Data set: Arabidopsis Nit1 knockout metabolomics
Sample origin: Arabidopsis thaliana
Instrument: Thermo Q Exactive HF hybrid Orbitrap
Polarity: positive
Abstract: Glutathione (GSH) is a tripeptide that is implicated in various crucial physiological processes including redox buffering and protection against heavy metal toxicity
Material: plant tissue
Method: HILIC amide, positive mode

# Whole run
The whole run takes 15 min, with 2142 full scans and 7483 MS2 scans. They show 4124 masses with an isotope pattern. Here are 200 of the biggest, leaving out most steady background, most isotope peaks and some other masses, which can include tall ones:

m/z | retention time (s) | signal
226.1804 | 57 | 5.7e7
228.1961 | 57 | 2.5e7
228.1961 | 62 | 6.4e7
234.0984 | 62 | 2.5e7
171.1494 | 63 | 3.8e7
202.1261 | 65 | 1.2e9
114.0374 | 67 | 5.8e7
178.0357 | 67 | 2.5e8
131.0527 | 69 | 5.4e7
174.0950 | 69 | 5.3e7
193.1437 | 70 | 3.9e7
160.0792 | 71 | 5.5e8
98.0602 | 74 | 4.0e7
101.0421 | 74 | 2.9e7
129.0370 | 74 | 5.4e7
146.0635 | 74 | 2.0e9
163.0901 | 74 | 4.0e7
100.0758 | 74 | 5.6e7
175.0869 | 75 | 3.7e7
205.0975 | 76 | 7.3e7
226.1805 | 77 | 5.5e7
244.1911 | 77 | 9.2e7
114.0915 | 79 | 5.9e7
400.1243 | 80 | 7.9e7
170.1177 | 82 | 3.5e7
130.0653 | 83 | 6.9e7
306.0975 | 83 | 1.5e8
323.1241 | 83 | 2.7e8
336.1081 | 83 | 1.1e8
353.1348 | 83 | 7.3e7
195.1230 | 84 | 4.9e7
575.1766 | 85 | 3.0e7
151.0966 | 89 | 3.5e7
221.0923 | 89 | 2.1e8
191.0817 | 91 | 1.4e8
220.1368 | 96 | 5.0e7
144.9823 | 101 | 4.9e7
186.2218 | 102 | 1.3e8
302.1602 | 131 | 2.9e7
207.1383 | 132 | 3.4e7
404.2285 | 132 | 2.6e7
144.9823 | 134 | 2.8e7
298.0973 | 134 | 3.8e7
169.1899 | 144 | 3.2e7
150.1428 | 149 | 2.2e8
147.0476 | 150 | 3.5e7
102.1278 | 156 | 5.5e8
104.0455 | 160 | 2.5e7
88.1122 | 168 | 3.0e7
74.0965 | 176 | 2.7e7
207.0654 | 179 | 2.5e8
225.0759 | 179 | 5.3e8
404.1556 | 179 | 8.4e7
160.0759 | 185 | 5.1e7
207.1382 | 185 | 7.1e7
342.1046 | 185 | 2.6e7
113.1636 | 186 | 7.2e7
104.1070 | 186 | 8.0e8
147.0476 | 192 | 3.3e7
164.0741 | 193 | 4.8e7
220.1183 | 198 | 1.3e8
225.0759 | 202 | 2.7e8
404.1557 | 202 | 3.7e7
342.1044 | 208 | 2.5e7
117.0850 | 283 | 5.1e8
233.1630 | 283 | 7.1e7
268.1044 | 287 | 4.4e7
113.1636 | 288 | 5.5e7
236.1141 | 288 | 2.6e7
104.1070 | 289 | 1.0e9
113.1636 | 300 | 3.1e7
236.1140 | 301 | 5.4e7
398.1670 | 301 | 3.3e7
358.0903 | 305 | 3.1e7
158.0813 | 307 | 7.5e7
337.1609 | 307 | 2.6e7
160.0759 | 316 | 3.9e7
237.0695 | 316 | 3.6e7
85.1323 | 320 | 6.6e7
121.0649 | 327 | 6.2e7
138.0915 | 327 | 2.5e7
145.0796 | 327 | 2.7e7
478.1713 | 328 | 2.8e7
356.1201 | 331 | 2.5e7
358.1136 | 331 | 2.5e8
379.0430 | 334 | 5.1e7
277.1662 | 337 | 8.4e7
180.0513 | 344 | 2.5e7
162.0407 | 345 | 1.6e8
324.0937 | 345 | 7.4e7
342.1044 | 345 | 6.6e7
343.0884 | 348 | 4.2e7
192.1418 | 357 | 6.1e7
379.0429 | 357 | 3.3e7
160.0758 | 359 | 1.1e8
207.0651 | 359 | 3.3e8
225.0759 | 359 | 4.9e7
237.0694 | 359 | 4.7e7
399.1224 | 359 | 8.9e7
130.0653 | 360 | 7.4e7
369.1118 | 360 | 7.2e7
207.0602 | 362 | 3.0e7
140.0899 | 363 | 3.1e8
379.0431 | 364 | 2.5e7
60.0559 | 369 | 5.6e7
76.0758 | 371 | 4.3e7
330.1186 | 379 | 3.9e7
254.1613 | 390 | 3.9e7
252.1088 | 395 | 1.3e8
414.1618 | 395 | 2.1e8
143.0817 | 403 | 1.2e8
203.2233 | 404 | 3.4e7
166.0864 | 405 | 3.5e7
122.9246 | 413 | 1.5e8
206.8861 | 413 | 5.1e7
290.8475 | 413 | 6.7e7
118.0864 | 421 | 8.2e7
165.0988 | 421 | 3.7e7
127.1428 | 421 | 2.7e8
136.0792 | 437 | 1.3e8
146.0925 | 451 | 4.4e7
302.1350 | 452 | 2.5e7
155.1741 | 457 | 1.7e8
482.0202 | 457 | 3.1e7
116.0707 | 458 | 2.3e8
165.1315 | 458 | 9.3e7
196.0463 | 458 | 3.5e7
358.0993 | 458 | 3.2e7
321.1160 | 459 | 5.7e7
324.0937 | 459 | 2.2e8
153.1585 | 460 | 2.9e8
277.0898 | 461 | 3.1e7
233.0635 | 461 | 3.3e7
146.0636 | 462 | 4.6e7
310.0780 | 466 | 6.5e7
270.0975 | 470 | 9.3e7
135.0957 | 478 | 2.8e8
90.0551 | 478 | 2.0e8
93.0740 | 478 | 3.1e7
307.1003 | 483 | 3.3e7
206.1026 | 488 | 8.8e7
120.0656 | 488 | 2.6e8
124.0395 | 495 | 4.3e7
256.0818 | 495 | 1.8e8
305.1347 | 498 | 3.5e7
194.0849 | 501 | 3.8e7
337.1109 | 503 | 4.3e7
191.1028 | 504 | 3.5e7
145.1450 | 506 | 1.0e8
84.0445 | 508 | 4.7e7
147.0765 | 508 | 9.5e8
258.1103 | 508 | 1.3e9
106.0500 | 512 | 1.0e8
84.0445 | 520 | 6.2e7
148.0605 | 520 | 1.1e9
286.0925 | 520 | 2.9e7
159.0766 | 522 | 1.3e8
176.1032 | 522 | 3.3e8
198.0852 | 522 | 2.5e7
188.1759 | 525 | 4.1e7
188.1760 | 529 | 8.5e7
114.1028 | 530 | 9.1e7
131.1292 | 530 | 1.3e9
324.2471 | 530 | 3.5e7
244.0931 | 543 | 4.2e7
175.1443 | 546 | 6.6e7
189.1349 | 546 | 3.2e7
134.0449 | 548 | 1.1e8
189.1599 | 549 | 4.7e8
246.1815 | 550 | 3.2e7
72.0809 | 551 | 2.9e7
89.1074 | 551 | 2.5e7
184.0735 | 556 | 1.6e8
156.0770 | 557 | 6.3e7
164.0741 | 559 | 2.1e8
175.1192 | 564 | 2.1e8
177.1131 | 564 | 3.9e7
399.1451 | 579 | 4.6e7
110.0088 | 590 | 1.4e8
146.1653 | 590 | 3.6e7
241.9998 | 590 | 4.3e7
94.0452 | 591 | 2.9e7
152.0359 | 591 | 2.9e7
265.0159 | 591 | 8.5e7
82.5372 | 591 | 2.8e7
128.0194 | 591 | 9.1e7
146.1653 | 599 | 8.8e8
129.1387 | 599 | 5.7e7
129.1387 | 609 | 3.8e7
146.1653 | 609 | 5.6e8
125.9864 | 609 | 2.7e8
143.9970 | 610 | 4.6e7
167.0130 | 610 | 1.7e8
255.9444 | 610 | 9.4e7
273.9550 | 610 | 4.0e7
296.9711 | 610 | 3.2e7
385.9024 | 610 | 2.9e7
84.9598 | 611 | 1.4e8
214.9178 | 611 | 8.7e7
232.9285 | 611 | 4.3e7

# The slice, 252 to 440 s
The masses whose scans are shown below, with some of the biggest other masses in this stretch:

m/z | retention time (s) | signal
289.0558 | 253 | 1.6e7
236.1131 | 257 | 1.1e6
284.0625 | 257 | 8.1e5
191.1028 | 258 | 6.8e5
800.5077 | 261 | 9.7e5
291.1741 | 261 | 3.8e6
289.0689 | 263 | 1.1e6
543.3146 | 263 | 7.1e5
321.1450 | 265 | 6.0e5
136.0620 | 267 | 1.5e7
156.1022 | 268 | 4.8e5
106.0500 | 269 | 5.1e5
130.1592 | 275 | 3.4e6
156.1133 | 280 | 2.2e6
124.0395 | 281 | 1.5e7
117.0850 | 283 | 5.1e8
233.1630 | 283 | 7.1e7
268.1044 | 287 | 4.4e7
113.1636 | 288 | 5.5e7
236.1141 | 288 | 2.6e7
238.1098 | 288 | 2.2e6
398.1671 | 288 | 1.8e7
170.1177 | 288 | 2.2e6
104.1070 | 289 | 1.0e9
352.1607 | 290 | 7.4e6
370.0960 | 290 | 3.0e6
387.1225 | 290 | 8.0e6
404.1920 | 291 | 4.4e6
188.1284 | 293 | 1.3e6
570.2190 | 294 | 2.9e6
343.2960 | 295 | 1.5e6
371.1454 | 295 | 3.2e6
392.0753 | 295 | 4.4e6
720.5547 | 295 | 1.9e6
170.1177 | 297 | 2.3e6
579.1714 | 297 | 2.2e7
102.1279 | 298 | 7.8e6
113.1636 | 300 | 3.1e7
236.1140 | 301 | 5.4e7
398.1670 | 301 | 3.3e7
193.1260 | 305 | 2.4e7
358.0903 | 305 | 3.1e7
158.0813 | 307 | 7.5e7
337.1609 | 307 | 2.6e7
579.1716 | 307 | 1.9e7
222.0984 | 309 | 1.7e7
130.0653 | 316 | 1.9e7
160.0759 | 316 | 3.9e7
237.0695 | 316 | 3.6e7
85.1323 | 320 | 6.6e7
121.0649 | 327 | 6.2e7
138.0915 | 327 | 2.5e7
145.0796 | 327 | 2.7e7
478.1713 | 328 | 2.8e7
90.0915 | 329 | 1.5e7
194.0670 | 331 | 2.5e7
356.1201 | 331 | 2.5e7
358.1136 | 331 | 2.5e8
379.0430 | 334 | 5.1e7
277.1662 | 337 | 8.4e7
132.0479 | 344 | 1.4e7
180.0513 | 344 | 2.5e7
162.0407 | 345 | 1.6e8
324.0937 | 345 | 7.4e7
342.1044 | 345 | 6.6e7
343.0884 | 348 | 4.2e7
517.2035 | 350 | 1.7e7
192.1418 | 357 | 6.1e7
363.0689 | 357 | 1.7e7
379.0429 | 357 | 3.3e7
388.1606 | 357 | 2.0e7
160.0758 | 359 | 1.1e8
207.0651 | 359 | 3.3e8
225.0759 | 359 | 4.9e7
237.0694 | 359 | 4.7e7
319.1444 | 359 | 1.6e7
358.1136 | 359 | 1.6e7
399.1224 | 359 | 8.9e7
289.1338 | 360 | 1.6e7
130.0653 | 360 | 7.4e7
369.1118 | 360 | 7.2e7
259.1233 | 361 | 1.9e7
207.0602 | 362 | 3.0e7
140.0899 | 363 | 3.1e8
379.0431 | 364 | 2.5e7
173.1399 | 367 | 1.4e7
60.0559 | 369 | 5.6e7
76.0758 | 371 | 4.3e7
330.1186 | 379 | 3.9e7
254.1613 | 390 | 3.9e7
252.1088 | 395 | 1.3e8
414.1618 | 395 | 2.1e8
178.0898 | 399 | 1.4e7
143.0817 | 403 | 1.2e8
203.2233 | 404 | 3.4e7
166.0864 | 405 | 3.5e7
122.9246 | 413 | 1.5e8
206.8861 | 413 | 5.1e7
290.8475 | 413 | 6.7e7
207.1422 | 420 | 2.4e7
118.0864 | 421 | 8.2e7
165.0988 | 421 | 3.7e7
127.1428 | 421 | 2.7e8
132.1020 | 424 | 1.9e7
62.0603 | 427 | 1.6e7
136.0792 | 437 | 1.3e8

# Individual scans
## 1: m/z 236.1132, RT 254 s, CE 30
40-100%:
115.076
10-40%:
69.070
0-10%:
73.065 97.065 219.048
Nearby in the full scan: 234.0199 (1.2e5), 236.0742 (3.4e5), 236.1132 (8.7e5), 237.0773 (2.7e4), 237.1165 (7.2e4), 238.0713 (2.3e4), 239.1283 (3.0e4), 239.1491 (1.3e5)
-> Likely formula C9H14O6 ([M+NH4]+, ion C9H18NO6+).
Fragment ions:
69.070: C5H9+
73.065: C4H9O+
97.065: C6H9O+
115.076: C6H11O2+

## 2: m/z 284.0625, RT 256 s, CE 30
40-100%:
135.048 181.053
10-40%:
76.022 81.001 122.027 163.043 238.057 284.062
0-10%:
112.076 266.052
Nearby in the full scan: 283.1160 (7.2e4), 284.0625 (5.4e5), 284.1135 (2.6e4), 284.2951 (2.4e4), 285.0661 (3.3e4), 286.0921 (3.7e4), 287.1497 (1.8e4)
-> Likely formula C9H17NO5S2 ([M+H]+, ion C9H18NO5S2+). Class: Carboxylic acids and derivatives.
Fragment ions:
76.022: C2H6NS+
81.001: CH5O2S+
112.076: C6H10NO+
122.027: C3H8NO2S+
135.048: C5H11O2S+
163.043: C6H11O3S+
181.053: C6H13O4S+
238.057: C8H16NO3S2+ (CH2O2 lost)
266.052: C9H16NO4S2+ (H2O lost)
284.062: precursor
Candidates for C9H17NO5S2 [M+H]+, with the chance of each:
CS(=O)(=O)CCCCC(=O)NC(CS)C(=O)O (in silico): 15%
something else: 85%

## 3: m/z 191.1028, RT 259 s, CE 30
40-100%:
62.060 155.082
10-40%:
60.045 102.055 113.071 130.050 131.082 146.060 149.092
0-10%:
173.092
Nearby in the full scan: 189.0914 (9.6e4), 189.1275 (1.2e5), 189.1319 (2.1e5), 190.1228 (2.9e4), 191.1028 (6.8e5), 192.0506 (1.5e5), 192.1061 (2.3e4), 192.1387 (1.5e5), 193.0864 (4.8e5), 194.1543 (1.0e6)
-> Likely formula C7H14N2O4 ([M+H]+, ion C7H15N2O4+). Class: Carboxylic acids and derivatives.
Fragment ions:
60.045: C2H6NO+
62.060: C2H8NO+
102.055: C4H8NO2+ (C3H7NO2 lost)
113.071: C5H9N2O+ (C2H6O3 lost)
130.050: C5H8NO3+ (C2H7NO lost)
131.082: C5H11N2O2+ (C2H4O2 lost)
149.092: C5H13N2O3+ (C2H2O lost)
155.082: C7H11N2O2+ (2 H2O lost)
173.092: C7H13N2O3+ (H2O lost)
Candidates for C7H14N2O4 [M+H]+, with the chance of each:
CC(=O)NC(CO)C(=O)NCCO (in silico): 14%
CC(=O)NC(CO)C(=O)OCCN (in silico): 4%
something else: 82%

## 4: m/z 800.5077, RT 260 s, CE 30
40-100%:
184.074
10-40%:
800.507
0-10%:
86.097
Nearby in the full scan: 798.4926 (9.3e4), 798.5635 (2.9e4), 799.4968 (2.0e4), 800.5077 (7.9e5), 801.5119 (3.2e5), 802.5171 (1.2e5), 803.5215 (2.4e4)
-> The ion is C42H75NO11P+.
Fragment ions:
86.097: C5H12N+
184.074: C5H15NO4P+
800.507: precursor

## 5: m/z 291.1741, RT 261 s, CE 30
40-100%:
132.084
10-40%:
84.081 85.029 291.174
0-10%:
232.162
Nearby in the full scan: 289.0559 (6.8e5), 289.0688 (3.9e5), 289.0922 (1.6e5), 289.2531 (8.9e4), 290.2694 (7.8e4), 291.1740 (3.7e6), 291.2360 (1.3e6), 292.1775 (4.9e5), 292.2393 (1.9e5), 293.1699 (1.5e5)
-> Likely formula C13H26N2O3S ([M+H]+, ion C13H27N2O3S+). Class: Carboxylic acids and derivatives.
Fragment ions:
84.081: C5H10N+
85.029: C4H5O2+
132.084: C6H14NS+
291.174: precursor

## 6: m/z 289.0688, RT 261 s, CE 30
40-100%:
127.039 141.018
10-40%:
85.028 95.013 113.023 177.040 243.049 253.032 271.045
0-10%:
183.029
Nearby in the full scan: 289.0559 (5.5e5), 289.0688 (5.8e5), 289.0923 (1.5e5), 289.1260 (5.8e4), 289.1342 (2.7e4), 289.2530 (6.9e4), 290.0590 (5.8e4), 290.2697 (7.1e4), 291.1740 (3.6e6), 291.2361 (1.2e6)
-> Likely formula C10H18O7 ([M+K]+, ion C10H18KO7+). This ion alone may not settle the call.
Fragment ions:
85.028: C4H5O2+
95.013: C5H3O2+
113.023: C5H5O3+
127.039: C6H7O3+
141.018: C6H5O4+
177.040: C6H9O6+

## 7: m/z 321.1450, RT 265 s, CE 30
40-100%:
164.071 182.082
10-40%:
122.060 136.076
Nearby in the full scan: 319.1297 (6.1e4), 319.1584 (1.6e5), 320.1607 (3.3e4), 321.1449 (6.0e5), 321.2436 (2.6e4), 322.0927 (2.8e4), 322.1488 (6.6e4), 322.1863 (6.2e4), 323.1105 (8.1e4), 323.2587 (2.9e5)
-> The ion is C16H21N2O5+.
Fragment ions:
122.060: C7H8NO+
136.076: C8H10NO+
164.071: C9H10NO2+
182.082: C9H12NO3+

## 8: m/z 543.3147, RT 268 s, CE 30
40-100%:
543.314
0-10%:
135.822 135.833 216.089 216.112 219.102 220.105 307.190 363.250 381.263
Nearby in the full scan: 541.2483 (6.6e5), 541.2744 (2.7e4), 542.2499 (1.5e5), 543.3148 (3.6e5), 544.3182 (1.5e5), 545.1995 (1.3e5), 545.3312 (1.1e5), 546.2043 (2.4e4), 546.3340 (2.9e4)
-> Likely formula C26H48O10 ([M+Na]+, ion C26H48NaO10+).
Fragment ions:
219.102: C13H15O3+
363.250: C20H36NaO4+
543.314: precursor

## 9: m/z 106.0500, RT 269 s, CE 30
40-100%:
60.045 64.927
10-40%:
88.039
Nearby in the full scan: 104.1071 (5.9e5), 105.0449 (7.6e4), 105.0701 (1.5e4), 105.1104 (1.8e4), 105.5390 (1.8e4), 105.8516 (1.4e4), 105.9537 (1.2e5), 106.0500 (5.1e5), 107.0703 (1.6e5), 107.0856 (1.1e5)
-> Likely formula C3H7NO3 ([M+H]+, ion C3H8NO3+). Class: Carboxylic acids and derivatives.
Fragment ions:
60.045: C2H6NO+ (CH2O2 lost)
88.039: C3H6NO2+ (H2O lost)
Candidates for C3H7NO3 [M+H]+, with the chance of each:
SERINE, NC(CO)C(=O)O: 40%
something else: 60%

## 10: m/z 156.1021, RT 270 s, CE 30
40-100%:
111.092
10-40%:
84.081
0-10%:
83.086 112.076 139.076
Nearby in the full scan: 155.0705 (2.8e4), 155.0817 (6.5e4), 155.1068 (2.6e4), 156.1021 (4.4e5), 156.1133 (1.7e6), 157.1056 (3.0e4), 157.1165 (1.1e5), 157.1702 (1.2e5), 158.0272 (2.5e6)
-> The ion is C8H14NO2+. Much of the strong signal is not assigned to this ion. The spectrum may be mixed.

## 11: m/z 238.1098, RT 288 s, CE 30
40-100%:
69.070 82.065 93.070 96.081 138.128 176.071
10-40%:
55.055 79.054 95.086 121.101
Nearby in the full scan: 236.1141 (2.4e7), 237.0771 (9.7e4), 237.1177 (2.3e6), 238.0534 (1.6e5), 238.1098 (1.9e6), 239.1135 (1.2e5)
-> Low-mass fragments fit 121.101 C9H13+, 96.081 C6H10N+, 95.086 C7H11+, 93.070 C7H9+, 82.065 C5H8N+, 79.054 C6H7+, 69.070 C5H9+, 55.055 C4H7+.

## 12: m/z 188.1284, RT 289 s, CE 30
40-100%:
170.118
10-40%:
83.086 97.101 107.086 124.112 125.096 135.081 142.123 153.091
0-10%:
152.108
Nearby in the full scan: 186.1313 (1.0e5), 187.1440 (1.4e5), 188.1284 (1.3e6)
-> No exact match. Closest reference: Azelaic acid, O=C(O)CCCCCCCC(=O)O ([M+H]+ 189.1121), shifted by -0.9840 (+HN -O). 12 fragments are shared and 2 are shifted. Likely C9H17NO3, observed as [M+H]+. The link is tentative.
Fragment ions:
83.086: C6H11+
97.101: C7H13+ (C2H5NO3 lost)
107.086: C8H11+
124.112: C8H14N+ (CH2O2 + H2O lost)
125.096: C8H13O+ (CH5NO2 lost)
135.081: C9H11O+ (2 H2O + NH3 lost)
142.123: C8H16NO+ (CH2O2 lost)
152.108: C9H14NO+ (2 H2O lost)
153.091: C9H13O2+ (H2O + NH3 lost)
170.118: C9H16NO2+ (H2O lost)

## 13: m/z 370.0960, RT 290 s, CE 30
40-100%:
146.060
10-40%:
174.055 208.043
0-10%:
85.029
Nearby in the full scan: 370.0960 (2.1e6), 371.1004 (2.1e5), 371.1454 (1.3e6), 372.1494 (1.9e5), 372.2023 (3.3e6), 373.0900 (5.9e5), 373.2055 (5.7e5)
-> Likely formula C16H19NO7S ([M+H]+, ion C16H20NO7S+).
Fragment ions:
85.029: C4H5O2+
146.060: C9H8NO+
174.055: C10H8NO2+
208.043: C10H10NO2S+

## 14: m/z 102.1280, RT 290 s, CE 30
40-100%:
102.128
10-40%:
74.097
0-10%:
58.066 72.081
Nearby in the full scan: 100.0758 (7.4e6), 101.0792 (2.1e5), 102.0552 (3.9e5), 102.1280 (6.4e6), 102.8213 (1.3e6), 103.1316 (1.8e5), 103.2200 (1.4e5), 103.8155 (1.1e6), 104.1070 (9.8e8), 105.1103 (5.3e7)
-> Likely formula C6H15N ([M+H]+, ion C6H16N+). Class: Organonitrogen compounds.
Fragment ions:
58.066: C3H8N+ (C3H8 lost)
72.081: C4H10N+ (C2H6 lost)
74.097: C4H12N+ (C2H4 lost)
102.128: precursor
Candidates for C6H15N [M+H]+, with the chance of each:
Triethylamine, CCN(CC)CC: 45%
something else: 55%

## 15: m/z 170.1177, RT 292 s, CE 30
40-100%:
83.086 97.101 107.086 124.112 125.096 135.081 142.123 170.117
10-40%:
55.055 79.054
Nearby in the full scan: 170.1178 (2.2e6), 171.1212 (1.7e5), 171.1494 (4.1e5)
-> The ion is C9H16NO2+.
Fragment ions:
55.055: C4H7+
79.054: C6H7+ (C3H9NO2 lost)
83.086: C6H11+ (C3H5NO2 lost)
97.101: C7H13+ (C2H3NO2 lost)
107.086: C8H11+ (CH5NO2 lost)
124.112: C8H14N+ (CH2O2 lost)
125.096: C8H13O+ (CH3NO lost)
135.081: C9H11O+ (H2O + NH3 lost)
142.123: C8H16NO+ (CO lost)
170.117: precursor

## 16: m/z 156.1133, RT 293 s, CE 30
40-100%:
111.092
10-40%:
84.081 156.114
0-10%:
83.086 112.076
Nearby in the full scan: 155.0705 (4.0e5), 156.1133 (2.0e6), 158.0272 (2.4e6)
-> The ion is C7H14N3O+.
Fragment ions:
83.086: C6H11+ (CH3N3O lost)
84.081: C5H10N+ (C2H4N2O lost)
111.092: C6H11N2+ (CH3NO lost)
112.076: C6H10NO+ (CH4N2 lost)
156.114: precursor

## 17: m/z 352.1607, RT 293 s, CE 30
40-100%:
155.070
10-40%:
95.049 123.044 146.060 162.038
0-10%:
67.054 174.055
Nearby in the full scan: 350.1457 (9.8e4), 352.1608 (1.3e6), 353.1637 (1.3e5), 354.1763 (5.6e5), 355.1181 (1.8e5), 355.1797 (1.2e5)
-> The ion is C14H26NO9+.
Fragment ions:
67.054: C5H7+
95.049: C6H7O+
123.044: C7H7O2+
155.070: C8H11O3+
174.055: C10H8NO2+

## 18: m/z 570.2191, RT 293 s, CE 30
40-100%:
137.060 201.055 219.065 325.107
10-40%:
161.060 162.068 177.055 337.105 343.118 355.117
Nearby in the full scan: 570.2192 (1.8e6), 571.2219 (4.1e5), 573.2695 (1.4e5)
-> Likely formula C26H32O13 ([M+NH4]+, ion C26H36NO13+).
Fragment ions:
137.060: C8H9O2+
161.060: C10H9O2+
162.068: C10H10O2+•
177.055: C10H9O3+
201.055: C12H9O3+
219.065: C12H11O4+
343.118: C19H19O6+
Candidates for C26H32O13 [M+NH4]+, with the chance of each:
COc1cc(C=CC(=O)O)ccc1OC(CO)C(O)c1ccc(OC2OC(CO)C(O)C(O)C2O)c(OC)c1: 8%
COc1cc(C(OC2OC(CO)C(O)C(O)C2O)C(CO)Oc2ccc(C=CC(=O)O)cc2OC)ccc1O (in silico): 5%
something else: 87%

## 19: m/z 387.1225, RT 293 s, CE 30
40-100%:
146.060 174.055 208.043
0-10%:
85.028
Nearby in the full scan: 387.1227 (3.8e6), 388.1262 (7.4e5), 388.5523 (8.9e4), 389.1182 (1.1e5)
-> Comes out with scan 13, and together they fit one molecule, C16H19NO7S, as [M+H]+ there and [M+NH4]+ here. So this ion is probably C16H23N2O7S+.
Fragment ions:
85.028: C4H5O2+
146.060: C9H8NO+
174.055: C10H8NO2+
208.043: C10H10NO2S+

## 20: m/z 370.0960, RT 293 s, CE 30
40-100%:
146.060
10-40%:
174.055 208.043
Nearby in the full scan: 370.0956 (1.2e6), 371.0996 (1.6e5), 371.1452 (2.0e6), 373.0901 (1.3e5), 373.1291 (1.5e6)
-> Likely formula C16H19NO7S ([M+H]+, ion C16H20NO7S+).
Fragment ions:
146.060: C9H8NO+
174.055: C10H8NO2+
208.043: C10H10NO2S+

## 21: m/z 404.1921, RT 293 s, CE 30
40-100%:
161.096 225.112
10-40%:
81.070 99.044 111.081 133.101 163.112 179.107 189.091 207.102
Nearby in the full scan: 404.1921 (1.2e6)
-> Likely formula C18H26O9 ([M+NH4]+, ion C18H30NO9+).
Fragment ions:
81.070: C6H9+
99.044: C5H7O2+
111.081: C7H11O+
133.101: C10H13+
161.096: C11H13O+
163.112: C11H15O+
179.107: C11H15O2+
189.091: C12H13O2+
207.102: C12H15O3+
225.112: C12H17O4+

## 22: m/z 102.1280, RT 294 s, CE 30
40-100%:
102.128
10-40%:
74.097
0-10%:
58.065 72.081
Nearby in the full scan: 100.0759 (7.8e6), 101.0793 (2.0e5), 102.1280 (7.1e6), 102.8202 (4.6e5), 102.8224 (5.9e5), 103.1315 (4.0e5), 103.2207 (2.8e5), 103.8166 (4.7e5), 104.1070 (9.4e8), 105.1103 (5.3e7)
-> Likely formula C6H15N ([M+H]+, ion C6H16N+). Class: Organonitrogen compounds.
Fragment ions:
58.065: C3H8N+ (C3H8 lost)
72.081: C4H10N+ (C2H6 lost)
74.097: C4H12N+ (C2H4 lost)
102.128: precursor
Candidates for C6H15N [M+H]+, with the chance of each:
Triethylamine, CCN(CC)CC: 45%
something else: 55%

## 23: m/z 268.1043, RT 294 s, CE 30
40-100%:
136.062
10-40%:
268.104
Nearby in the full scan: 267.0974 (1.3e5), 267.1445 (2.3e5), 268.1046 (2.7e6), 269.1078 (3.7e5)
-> The ion is C10H14N5O4+.
Fragment ions:
136.062: C5H6N5+
268.104: precursor
Candidates for C10H13N5O4 [M+H]+, with the chance of each:
2-(hydroxymethyl)-5-(2-imino-1H-purin-9-yl)oxolane-3,4-diol, N=c1nc2c(c[nH]1)ncn2C1OC(CO)C(O)C1O: 6%
Adenosine, Nc1ncnc2c1ncn2C1OC(CO)C(O)C1O: 5%
2-(6-aminopurin-9-yl)-5-methoxyoxolane-3,4-diol, COC1OC(n2cnc3c(N)ncnc32)C(O)C1O: 4%
Nc1nncc2c1ncn2C1OC(CO)C(O)C1O: 3%
something else: 82%

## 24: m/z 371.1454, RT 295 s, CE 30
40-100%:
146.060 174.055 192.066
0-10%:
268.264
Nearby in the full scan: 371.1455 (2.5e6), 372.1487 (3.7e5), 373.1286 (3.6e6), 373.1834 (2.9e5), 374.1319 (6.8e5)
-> Likely formula C16H19NO8 ([M+NH4]+, ion C16H23N2O8+).
Fragment ions:
146.060: C9H8NO+
174.055: C10H8NO2+
192.066: C10H10NO3+
Candidates for C16H19NO8 [M+NH4]+, with the chance of each:
2-oxindole-3-acetyl-glucose, O=C(CC1C(=O)Nc2ccccc21)OC1OC(CO)C(O)C(O)C1O: 35%
O=C(O)Cc1cn(OC2OC(CO)C(O)C(O)C2O)c2ccccc12: 3%
O=C(O)CC1C(=O)N(C2OC(CO)C(O)C(O)C2O)c2ccccc21: 3%
something else: 59%

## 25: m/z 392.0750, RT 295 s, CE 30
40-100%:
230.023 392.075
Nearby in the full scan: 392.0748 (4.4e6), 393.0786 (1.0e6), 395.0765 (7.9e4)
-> Comes out with scan 24, and together they fit one molecule, C16H19NO8, as [M+NH4]+ there and [M+K]+ here. So this ion is probably C16H19KNO8+.
Fragment ions:
230.023: C10H9KNO3+
392.075: precursor

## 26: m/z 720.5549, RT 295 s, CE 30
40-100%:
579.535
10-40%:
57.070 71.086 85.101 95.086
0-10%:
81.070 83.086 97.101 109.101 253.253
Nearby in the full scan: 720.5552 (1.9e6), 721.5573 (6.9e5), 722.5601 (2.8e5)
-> phosphatidylethanolamine; PE 34:0; C39H78NO8P; [M+H]+. Sum composition; the individual chains are not resolved.
Fragment ions:
57.070: C4H9+
71.086: C5H11+
81.070: C6H9+
83.086: C6H11+
85.101: C6H13+
95.086: C7H11+
97.101: C7H13+
109.101: C8H13+
253.253: C17H33O+
579.535: C37H71O4+

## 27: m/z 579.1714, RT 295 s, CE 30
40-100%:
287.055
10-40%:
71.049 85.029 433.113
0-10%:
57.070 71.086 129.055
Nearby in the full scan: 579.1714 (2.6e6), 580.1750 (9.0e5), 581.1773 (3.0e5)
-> [M+H]+, C27H30O14, CC1OC(Oc2cc(O)c3c(=O)c(OC4OC(C)C(O)C(O)C4O)c(-c4ccc(O)cc4)oc3c2)C(O)C(O)C1O, Kaempferitrin [level 2] Isomers are not excluded.
Fragment ions:
71.049: C4H7O+
85.029: C4H5O2+
129.055: C6H9O3+
287.055: C15H11O6+
433.113: C21H21O10+

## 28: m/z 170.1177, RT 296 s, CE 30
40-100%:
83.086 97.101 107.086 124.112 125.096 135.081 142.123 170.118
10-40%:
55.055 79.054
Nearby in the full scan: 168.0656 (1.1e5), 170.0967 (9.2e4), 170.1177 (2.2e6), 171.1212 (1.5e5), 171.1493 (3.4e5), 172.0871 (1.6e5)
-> The ion is C9H16NO2+.
Fragment ions:
55.055: C4H7+
79.054: C6H7+ (C3H9NO2 lost)
83.086: C6H11+ (C3H5NO2 lost)
97.101: C7H13+ (C2H3NO2 lost)
107.086: C8H11+ (CH5NO2 lost)
124.112: C8H14N+ (CH2O2 lost)
125.096: C8H13O+ (CH3NO lost)
135.081: C9H11O+ (H2O + NH3 lost)
142.123: C8H16NO+ (CO lost)
170.118: precursor

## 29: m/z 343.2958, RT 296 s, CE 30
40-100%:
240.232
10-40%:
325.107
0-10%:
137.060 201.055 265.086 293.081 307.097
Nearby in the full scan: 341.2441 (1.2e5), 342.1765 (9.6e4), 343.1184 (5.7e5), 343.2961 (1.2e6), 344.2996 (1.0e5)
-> The ion is C19H39N2O3+.
Fragment ions:
137.060: C8H9O2+
240.232: C15H30NO+

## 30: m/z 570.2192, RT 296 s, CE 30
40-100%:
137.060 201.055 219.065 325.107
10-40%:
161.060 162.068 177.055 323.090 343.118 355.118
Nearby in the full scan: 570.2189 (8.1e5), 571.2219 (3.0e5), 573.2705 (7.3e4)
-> Likely formula C26H32O13 ([M+NH4]+, ion C26H36NO13+).
Fragment ions:
137.060: C8H9O2+
161.060: C10H9O2+
162.068: C10H10O2+•
177.055: C10H9O3+
201.055: C12H9O3+
219.065: C12H11O4+
343.118: C19H19O6+
Candidates for C26H32O13 [M+NH4]+, with the chance of each:
COc1cc(C=CC(=O)O)ccc1OC(CO)C(O)c1ccc(OC2OC(CO)C(O)C(O)C2O)c(OC)c1: 8%
COc1cc(C(OC2OC(CO)C(O)C(O)C2O)C(CO)Oc2ccc(C=CC(=O)O)cc2OC)ccc1O (in silico): 5%
something else: 87%

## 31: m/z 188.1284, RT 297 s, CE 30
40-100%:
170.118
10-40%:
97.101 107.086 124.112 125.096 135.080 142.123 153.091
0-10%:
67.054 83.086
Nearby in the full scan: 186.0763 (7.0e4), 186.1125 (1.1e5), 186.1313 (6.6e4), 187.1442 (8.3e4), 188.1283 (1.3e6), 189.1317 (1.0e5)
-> Likely formula C9H17NO3 ([M+H]+, ion C9H18NO3+). Class: Fatty Acyls.
Fragment ions:
67.054: C5H7+
83.086: C6H11+
97.101: C7H13+ (C2H5NO3 lost)
107.086: C8H11+
124.112: C8H14N+ (CH2O2 + H2O lost)
125.096: C8H13O+ (CH5NO2 lost)
135.080: C9H11O+ (2 H2O + NH3 lost)
142.123: C8H16NO+ (CH2O2 lost)
153.091: C9H13O2+ (H2O + NH3 lost)
170.118: C9H16NO2+ (H2O lost)
Candidates for C9H17NO3 [M+H]+, with the chance of each:
9-amino-9-oxononanoic acid, NC(=O)CCCCCCCC(=O)O: 35%
8-amino-7-oxononanoic acid, CC(N)C(=O)CCCCCC(=O)O: 7%
8-amino-2-methyl-8-oxooctanoic acid, CC(CCCCCC(N)=O)C(=O)O: 5%
something else: 53%

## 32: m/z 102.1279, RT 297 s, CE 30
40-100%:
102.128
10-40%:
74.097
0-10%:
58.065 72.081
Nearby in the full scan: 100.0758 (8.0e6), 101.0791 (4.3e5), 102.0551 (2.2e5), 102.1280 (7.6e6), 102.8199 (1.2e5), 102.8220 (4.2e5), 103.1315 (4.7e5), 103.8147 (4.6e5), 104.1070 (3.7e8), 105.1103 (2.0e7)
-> Likely formula C6H15N ([M+H]+, ion C6H16N+).
Fragment ions:
58.065: C3H8N+ (C3H8 lost)
72.081: C4H10N+ (C2H6 lost)
74.097: C4H12N+ (C2H4 lost)
102.128: precursor
Candidates for C6H15N [M+H]+, with the chance of each:
Triethylamine, CCN(CC)CC: 45%
something else: 55%

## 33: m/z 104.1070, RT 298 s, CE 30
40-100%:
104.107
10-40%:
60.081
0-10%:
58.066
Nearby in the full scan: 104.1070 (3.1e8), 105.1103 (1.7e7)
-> [M]+ of C5H14NO: Choline, C[N+](C)(C)CCO.
Fragment ions:
58.066: C3H8N+ dimethyliminium
60.081: C3H10N+ protonated trimethylamine
104.107: precursor
Candidates for C5H14NO [M]+, with the chance of each:
Choline, C[N+](C)(C)CCO: 93%
something else: 7%

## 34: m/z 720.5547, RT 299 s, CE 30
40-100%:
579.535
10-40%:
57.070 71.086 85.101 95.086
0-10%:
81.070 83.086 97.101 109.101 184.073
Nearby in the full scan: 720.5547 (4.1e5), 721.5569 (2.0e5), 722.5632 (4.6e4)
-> The ion is C39H79NO8P+. Class: Glycerophospholipids.
Fragment ions:
57.070: C4H9+
71.086: C5H11+
81.070: C6H9+
83.086: C6H11+
85.101: C6H13+
95.086: C7H11+
97.101: C7H13+
109.101: C8H13+
184.073: C5H15NO4P+
579.535: C37H71O4+

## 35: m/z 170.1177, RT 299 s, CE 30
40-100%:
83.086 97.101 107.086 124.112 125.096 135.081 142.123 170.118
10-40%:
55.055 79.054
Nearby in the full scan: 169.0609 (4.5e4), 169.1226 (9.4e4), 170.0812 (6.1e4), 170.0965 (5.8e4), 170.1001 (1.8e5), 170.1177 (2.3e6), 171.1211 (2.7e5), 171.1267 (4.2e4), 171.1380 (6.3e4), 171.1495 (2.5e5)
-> The ion is C9H16NO2+.
Fragment ions:
55.055: C4H7+
79.054: C6H7+ (C3H9NO2 lost)
83.086: C6H11+ (C3H5NO2 lost)
97.101: C7H13+ (C2H3NO2 lost)
107.086: C8H11+ (CH5NO2 lost)
124.112: C8H14N+ (CH2O2 lost)
125.096: C8H13O+ (CH3NO lost)
135.081: C9H11O+ (H2O + NH3 lost)
142.123: C8H16NO+ (CO lost)
170.118: precursor

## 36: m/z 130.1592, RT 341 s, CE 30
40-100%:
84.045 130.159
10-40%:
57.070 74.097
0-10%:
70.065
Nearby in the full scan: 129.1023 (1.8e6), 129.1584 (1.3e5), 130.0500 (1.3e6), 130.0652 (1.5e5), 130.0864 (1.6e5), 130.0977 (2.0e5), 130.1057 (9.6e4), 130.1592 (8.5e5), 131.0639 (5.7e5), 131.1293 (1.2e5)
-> The ion is C8H20N+. The spectrum may be mixed.

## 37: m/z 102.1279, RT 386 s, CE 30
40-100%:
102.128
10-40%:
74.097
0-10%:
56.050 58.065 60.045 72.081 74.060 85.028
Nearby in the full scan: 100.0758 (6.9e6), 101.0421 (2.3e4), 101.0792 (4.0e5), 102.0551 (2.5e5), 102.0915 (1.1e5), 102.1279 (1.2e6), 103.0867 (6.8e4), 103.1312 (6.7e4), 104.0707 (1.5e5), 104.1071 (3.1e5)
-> Tentatively Triethylamine, CCN(CC)CC (C6H15N, [M+H]+). Class: Organonitrogen compounds.
Fragment ions:
58.065: C3H8N+ (C3H8 lost)
72.081: C4H10N+ (C2H6 lost)
74.097: C4H12N+ (C2H4 lost)
102.128: precursor
Candidates for C6H15N [M+H]+, with the chance of each:
Triethylamine, CCN(CC)CC: 52%
something else: 48%

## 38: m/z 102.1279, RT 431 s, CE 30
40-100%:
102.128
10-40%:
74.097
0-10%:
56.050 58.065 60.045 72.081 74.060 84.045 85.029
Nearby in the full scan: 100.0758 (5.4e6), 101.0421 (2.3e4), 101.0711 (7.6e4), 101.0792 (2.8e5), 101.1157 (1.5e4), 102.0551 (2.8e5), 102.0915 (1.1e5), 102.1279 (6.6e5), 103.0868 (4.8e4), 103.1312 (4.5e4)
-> Tentatively Triethylamine, CCN(CC)CC (C6H15N, [M+H]+). Class: Organonitrogen compounds.
Fragment ions:
58.065: C3H8N+ (C3H8 lost)
72.081: C4H10N+ (C2H6 lost)
74.097: C4H12N+ (C2H4 lost)
102.128: precursor
Candidates for C6H15N [M+H]+, with the chance of each:
Triethylamine, CCN(CC)CC: 69%
hexylamine, CCCCCCN: 5%
something else: 26%

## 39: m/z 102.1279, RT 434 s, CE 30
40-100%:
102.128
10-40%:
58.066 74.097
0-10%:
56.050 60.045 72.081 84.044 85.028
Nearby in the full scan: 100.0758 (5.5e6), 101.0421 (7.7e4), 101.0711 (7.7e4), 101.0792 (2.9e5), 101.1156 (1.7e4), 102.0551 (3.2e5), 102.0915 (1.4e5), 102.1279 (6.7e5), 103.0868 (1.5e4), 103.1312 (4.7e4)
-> Likely formula C6H15N ([M+H]+, ion C6H16N+). Class: Organonitrogen compounds.
Fragment ions:
58.066: C3H8N+ (C3H8 lost)
72.081: C4H10N+ (C2H6 lost)
74.097: C4H12N+ (C2H4 lost)
102.128: precursor
Candidates for C6H15N [M+H]+, with the chance of each:
Triethylamine, CCN(CC)CC: 44%
something else: 56%

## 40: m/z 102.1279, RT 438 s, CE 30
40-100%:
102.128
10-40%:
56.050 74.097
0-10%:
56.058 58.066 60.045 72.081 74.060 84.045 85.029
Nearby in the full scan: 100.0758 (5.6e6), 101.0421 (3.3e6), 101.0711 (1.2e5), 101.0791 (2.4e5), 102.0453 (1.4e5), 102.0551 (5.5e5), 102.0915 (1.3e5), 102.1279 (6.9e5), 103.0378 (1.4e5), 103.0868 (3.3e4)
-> Tentatively Triethylamine, CCN(CC)CC (C6H15N, [M+H]+). The spectrum may be mixed.

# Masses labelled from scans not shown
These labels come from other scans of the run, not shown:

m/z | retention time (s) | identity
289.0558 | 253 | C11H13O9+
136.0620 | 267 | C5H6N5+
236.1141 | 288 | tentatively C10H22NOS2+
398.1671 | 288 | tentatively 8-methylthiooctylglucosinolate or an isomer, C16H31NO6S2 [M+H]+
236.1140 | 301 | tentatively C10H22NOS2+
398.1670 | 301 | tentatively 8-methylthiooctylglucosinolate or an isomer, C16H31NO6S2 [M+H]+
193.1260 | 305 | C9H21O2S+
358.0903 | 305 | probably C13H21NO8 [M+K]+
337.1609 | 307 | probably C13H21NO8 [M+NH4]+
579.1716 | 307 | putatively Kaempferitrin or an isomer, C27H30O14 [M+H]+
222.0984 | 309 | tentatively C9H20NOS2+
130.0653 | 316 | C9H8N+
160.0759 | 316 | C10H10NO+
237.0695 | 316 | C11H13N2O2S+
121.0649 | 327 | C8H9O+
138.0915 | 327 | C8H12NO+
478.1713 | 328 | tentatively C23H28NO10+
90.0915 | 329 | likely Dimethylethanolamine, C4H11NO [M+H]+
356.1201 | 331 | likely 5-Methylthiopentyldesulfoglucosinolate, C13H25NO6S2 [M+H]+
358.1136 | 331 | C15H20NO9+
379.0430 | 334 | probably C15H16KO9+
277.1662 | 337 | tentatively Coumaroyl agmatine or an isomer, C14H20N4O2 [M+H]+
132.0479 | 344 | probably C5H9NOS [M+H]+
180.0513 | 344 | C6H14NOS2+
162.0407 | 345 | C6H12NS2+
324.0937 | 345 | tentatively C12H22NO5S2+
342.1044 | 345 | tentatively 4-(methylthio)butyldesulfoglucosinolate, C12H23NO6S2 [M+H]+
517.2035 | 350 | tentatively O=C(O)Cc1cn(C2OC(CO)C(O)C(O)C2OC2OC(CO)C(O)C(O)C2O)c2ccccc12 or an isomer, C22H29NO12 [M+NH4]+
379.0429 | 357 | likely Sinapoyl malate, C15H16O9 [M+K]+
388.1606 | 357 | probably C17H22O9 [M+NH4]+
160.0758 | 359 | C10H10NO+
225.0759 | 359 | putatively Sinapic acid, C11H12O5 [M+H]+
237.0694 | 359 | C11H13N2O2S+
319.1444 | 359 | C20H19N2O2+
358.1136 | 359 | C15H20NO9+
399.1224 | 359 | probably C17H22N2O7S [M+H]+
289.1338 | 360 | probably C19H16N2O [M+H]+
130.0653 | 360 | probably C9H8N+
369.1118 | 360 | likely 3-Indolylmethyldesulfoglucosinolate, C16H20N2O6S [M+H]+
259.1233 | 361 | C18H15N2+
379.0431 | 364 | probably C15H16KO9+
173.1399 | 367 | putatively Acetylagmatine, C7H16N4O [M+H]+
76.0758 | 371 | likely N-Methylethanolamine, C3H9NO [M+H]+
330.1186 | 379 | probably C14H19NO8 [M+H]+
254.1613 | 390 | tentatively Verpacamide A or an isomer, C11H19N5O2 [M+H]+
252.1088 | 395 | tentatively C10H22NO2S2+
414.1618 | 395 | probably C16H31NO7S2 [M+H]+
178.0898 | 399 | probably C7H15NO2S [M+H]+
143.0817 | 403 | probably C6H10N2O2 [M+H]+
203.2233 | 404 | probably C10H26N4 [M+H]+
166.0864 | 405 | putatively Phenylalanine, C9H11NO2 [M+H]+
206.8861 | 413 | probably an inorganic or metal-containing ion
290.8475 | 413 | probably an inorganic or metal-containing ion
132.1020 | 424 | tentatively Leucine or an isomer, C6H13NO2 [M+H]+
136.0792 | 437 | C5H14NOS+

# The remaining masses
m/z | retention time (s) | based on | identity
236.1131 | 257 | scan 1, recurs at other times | probably C9H14O6 [M+NH4]+ (perhaps background, or a peak's tail)
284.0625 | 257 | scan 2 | probably C9H17NO5S2 [M+H]+
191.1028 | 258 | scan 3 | probably C7H14N2O4 [M+H]+
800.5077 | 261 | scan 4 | C42H75NO11P+
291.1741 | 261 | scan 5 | probably C13H26N2O3S [M+H]+
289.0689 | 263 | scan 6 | probably C10H18O7 [M+K]+
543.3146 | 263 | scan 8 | probably C26H48O10 [M+Na]+
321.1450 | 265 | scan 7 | C16H21N2O5+
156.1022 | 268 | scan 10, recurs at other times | probably C8H14NO2+ (the spectrum may be mixed) (perhaps background, or a peak's tail)
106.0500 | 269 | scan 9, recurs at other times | probably C3H7NO3 [M+H]+ (perhaps background, or a peak's tail)
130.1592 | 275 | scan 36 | probably C8H20N+ (the spectrum may be mixed)
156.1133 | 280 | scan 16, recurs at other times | C7H14N3O+ (perhaps background, or a peak's tail)
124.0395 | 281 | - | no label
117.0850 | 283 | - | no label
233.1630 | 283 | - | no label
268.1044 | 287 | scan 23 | C10H14N5O4+
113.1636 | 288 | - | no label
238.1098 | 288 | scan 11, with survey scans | probably an isotope peak of 236.1141
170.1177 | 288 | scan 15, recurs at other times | C9H16NO2+ (perhaps background, or a peak's tail)
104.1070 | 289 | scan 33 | Choline, C5H14NO [M]+
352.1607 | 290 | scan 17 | C14H26NO9+
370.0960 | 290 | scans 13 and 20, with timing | probably [M+H]+ of the molecule that gives 387.1225 (C16H19NO7S)
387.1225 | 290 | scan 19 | probably C16H19NO7S [M+NH4]+
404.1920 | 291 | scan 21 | probably C18H26O9 [M+NH4]+
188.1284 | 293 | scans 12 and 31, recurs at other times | probably C9H17NO3 [M+H]+ (perhaps background, or a peak's tail)
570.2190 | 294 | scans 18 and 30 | probably C26H32O13 [M+NH4]+
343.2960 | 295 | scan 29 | C19H39N2O3+
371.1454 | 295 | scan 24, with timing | probably [M+NH4]+ of the molecule that gives 392.0753 (C16H19NO8)
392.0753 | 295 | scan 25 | probably C16H19NO8 [M+K]+
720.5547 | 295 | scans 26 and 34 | PE 34:0, C39H78NO8P [M+H]+
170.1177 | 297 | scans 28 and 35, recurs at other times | C9H16NO2+ (perhaps background, or a peak's tail)
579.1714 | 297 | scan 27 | putatively Kaempferitrin or an isomer, C27H30O14 [M+H]+
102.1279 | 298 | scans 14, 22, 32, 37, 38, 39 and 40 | tentatively Triethylamine, C6H15N [M+H]+, usually a lab contaminant
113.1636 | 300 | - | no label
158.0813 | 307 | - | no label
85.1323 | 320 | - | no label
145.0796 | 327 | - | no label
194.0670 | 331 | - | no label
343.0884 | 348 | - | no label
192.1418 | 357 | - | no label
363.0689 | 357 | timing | probably [M+Na]+ of the molecule that gives 379.0429 (likely Sinapoyl malate)
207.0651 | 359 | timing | probably [M+H-H2O]+ of the molecule that gives 225.0759 (putatively Sinapic acid)
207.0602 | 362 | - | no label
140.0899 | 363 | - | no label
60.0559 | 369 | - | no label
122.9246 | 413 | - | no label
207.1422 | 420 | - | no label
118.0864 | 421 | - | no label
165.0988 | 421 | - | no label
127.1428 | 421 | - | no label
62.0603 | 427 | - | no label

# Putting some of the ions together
- At 290 s, 2 masses probably come from one molecule, C16H19NO7S: 387.1225 [M+NH4]+ and 370.0960 [M+H]+.
- At 295 s, 2 masses probably come from one molecule, C16H19NO8: 392.0753 [M+K]+ and 371.1454 [M+NH4]+.
- At 357 s, 2 masses probably come from one molecule, likely Sinapoyl malate (C15H16O9): 379.0429 [M+K]+ and 363.0689 [M+Na]+.
- At 359 s, 2 masses probably come from one molecule, putatively Sinapic acid (C11H12O5): 225.0759 [M+H]+ and 207.0651 [M+H-H2O]+.